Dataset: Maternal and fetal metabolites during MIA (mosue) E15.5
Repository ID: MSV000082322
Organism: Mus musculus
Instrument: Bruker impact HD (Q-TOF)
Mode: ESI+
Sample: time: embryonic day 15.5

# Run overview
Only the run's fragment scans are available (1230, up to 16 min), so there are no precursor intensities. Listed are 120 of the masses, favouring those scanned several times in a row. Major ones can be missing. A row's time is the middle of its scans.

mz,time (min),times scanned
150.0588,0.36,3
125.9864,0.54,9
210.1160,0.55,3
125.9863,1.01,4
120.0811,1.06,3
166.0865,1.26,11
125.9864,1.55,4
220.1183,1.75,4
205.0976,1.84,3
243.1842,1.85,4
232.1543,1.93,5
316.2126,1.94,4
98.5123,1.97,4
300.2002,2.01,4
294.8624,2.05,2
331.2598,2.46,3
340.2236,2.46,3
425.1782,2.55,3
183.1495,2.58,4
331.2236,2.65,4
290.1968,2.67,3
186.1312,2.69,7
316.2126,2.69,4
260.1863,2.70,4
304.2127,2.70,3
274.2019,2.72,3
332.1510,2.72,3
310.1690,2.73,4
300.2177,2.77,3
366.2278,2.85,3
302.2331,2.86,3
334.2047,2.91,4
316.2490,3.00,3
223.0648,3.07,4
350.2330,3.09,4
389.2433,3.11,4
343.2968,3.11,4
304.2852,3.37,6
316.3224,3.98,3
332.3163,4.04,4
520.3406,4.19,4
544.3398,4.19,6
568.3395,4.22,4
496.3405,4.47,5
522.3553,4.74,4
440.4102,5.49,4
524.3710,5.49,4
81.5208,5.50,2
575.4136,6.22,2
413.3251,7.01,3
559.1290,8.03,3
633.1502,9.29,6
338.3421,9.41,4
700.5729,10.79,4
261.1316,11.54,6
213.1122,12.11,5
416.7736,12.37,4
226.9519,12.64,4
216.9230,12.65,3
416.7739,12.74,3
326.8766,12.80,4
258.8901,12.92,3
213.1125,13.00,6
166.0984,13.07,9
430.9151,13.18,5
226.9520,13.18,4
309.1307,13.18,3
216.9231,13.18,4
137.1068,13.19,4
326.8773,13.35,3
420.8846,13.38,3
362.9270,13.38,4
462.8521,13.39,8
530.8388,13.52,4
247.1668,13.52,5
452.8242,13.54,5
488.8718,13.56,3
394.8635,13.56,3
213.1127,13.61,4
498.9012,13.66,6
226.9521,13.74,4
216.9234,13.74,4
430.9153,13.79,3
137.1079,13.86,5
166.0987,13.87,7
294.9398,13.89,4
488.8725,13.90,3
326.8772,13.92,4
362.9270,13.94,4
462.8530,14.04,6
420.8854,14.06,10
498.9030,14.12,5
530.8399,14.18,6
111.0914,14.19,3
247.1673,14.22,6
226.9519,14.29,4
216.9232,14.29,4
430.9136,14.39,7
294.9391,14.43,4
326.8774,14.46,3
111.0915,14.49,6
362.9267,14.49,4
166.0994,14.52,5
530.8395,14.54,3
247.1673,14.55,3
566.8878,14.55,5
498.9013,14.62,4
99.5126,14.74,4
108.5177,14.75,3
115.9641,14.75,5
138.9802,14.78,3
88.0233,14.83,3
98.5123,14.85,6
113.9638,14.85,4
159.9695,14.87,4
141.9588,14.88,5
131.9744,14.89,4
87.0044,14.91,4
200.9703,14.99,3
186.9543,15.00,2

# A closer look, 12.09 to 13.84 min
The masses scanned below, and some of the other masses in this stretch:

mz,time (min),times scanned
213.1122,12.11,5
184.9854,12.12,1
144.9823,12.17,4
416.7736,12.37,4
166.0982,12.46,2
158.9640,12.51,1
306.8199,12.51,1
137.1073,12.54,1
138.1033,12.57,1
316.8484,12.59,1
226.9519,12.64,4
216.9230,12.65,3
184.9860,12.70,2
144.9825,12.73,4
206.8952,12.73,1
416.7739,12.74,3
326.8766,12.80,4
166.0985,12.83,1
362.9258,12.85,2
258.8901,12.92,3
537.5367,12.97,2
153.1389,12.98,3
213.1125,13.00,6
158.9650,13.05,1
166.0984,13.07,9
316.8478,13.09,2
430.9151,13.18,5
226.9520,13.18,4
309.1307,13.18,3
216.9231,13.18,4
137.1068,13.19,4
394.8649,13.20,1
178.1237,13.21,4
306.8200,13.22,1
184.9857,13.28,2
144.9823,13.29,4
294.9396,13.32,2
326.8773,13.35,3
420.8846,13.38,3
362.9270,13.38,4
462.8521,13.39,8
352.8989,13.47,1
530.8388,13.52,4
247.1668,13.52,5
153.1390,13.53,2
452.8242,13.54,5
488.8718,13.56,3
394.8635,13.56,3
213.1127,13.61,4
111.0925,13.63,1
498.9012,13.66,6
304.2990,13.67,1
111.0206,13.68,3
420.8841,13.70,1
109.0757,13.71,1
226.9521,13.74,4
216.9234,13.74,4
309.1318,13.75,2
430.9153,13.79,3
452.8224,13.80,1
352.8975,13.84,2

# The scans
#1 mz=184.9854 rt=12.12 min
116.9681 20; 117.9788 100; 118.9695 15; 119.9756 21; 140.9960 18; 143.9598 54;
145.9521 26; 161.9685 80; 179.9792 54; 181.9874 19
Likely inorganic or metal-containing ion.

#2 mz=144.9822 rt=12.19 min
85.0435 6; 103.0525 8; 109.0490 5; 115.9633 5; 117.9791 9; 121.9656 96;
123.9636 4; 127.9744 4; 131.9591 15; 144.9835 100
Likely inorganic or metal-containing ion.

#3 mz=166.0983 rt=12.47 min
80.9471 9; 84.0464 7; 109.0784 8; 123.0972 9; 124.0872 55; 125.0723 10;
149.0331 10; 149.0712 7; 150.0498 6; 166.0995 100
Precursor loses NH3 to 149.0712, C2H2O to 124.0872. Ranked ion formulas (unconfirmed): C8H12N3O+ 0.19.

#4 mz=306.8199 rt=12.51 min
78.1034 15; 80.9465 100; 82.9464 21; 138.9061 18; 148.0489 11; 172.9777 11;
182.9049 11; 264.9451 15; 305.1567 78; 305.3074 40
Likely inorganic or metal-containing ion. This scan alone may not settle the call.

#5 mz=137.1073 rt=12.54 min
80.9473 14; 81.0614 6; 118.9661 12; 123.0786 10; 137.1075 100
Likely formula C8H12N2 ([M+H]+, ion C8H13N2+).

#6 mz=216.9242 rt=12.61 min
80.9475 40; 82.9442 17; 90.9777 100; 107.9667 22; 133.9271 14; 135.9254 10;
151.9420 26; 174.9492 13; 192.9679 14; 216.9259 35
Likely salt cluster ion: C2H2O4ClNa4+. This scan alone may not settle the call.

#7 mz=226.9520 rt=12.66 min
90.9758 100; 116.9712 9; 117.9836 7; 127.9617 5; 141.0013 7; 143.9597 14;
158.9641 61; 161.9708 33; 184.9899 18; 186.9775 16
Likely salt cluster ion.

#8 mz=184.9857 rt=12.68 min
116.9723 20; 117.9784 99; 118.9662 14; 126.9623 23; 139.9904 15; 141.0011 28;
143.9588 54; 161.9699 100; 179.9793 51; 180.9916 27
Likely inorganic or metal-containing ion.

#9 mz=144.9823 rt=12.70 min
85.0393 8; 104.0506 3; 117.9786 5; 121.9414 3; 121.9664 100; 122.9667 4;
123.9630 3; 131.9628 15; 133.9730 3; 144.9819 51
Likely inorganic or metal-containing ion.

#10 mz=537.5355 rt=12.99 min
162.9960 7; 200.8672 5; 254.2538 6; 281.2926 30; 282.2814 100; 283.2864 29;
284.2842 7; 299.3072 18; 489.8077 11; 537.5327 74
Ion formula probably C34H69N2O2+. This spectrum alone may not be enough to confirm it.

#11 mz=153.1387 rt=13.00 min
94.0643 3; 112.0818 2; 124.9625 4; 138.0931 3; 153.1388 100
Ion formula probably C9H17N2+.

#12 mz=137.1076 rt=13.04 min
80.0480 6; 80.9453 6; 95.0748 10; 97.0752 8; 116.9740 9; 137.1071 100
Ion formula probably C8H13N2+.

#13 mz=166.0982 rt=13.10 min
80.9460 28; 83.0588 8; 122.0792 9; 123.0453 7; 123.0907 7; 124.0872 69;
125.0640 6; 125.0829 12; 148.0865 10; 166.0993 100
Precursor loses H2O to 148.0865, C2H2O to 124.0872.

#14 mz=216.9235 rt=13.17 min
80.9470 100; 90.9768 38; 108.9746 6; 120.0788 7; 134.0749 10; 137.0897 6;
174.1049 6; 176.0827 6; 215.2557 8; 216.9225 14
Likely inorganic or metal-containing ion.

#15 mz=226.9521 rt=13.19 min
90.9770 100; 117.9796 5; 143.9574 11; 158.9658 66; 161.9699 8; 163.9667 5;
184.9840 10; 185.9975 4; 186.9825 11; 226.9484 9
Likely salt cluster ion.

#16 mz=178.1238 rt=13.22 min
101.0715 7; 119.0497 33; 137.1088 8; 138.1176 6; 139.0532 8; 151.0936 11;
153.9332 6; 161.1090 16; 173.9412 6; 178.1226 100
Ion formula probably C11H16NO+. This scan alone may not settle the call.

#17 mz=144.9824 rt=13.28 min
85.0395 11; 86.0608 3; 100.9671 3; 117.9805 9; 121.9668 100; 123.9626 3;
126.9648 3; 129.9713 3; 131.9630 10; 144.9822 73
Likely inorganic or metal-containing ion.

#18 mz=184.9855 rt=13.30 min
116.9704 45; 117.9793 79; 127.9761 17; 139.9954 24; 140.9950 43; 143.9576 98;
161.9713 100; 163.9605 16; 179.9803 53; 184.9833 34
Likely inorganic or metal-containing ion.

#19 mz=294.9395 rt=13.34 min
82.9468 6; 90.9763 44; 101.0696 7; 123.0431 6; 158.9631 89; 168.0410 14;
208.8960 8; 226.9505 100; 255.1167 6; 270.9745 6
Likely salt cluster ion.

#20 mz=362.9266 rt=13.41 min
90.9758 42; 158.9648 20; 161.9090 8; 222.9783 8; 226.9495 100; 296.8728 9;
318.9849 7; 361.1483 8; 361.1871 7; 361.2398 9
Likely salt cluster ion. This scan alone may not settle the call.

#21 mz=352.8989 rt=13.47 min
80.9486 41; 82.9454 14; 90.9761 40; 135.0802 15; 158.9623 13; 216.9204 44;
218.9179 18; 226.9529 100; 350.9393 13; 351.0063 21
Likely inorganic or metal-containing ion.

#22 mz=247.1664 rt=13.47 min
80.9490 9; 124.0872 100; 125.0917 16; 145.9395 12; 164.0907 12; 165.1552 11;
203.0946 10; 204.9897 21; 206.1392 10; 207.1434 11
Ion formula probably C12H19N6+. This scan alone may not settle the call.
Annotated peaks:
- 124.0872 = C6H10N3+
- 206.1392 = C10H16N5+ (C2H3N lost)

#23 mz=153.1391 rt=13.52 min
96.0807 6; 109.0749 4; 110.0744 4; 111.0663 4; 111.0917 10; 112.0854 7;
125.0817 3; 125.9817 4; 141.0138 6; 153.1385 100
Ion formula probably C9H17N2+.

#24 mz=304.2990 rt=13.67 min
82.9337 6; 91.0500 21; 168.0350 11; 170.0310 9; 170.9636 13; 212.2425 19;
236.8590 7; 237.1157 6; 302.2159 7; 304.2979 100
Ion formula probably C21H38N+.

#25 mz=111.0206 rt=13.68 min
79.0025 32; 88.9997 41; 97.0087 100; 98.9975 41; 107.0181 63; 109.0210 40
Ion formula probably C2H8O3P+.

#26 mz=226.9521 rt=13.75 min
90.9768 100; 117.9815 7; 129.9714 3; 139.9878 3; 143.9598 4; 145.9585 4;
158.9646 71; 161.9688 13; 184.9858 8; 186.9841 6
Likely salt cluster ion.

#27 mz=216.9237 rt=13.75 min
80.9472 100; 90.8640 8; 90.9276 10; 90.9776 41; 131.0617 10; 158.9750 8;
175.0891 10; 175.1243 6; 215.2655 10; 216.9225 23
Likely salt cluster ion: C2O2ClF3Na3+. This scan alone may not settle the call.

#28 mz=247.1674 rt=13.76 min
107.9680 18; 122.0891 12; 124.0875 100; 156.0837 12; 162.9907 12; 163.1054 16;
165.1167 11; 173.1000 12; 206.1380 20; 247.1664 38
Ion formula probably C12H19N6+. This scan alone may not settle the call.

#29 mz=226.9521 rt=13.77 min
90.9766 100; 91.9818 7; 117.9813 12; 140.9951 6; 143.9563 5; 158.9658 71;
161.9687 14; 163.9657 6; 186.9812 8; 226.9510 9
Likely salt cluster ion.

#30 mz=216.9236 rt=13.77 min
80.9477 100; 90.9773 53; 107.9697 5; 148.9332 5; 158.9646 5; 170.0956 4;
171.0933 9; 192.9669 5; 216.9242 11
Likely salt cluster ion: C2H2O4ClNa4+.

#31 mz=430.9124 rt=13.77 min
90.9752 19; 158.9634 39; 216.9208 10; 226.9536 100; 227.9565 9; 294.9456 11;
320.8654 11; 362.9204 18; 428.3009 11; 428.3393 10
Likely salt cluster ion. This scan alone may not settle the call.

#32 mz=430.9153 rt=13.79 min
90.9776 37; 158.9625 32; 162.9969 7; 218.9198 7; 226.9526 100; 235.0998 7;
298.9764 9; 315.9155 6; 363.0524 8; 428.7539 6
Likely salt cluster ion. This scan alone may not settle the call.

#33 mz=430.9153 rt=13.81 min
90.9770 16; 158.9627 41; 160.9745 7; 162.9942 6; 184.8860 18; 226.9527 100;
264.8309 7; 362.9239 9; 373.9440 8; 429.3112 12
Likely salt cluster ion.

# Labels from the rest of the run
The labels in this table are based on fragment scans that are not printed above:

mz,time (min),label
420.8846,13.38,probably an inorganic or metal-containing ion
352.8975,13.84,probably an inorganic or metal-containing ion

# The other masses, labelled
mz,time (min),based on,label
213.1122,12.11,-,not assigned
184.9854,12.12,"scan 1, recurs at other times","probably an inorganic or metal-containing ion (perhaps background, or a peak's tail)"
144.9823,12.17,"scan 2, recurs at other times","probably an inorganic or metal-containing ion (perhaps background, or a peak's tail)"
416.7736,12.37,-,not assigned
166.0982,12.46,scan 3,not assigned
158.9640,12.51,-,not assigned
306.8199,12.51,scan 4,probably an inorganic or metal-containing ion
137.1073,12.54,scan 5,probably C8H12N2 [M+H]+
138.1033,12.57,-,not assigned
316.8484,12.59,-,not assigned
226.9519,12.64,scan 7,probably a salt cluster ion
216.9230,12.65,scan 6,probably a salt cluster ion
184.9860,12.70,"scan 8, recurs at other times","probably an inorganic or metal-containing ion (perhaps background, or a peak's tail)"
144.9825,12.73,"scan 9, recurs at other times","probably an inorganic or metal-containing ion (perhaps background, or a peak's tail)"
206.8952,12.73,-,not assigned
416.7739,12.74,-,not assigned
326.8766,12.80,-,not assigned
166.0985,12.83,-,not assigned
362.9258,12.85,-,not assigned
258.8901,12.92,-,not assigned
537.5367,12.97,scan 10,tentatively C34H69N2O2+
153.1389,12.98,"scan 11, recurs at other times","tentatively C9H17N2+ (perhaps background, or a peak's tail)"
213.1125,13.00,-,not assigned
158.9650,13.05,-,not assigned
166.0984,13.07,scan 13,not assigned
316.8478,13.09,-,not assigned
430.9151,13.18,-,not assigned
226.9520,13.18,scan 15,probably a salt cluster ion
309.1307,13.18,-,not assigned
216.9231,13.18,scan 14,probably an inorganic or metal-containing ion
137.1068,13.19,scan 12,tentatively C8H13N2+
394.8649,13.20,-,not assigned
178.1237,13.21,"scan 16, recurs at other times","tentatively C11H16NO+ (perhaps background, or a peak's tail)"
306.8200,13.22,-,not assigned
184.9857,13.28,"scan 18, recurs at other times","probably an inorganic or metal-containing ion (perhaps background, or a peak's tail)"
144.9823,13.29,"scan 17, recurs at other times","probably an inorganic or metal-containing ion (perhaps background, or a peak's tail)"
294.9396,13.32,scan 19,probably a salt cluster ion
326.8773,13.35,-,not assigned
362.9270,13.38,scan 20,probably a salt cluster ion
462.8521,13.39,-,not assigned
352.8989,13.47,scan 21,probably an inorganic or metal-containing ion
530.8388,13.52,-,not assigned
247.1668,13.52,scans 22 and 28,tentatively C12H19N6+
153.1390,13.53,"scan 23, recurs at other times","tentatively C9H17N2+ (perhaps background, or a peak's tail)"
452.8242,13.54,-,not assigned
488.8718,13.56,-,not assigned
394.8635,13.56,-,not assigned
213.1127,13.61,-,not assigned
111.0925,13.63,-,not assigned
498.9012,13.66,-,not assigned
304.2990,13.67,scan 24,tentatively C21H38N+
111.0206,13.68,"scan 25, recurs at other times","tentatively C2H8O3P+ (perhaps background, or a peak's tail)"
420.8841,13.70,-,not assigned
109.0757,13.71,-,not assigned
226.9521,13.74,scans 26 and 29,probably a salt cluster ion
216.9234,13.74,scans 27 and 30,probably a salt cluster ion
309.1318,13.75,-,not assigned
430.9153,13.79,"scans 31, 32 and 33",probably a salt cluster ion
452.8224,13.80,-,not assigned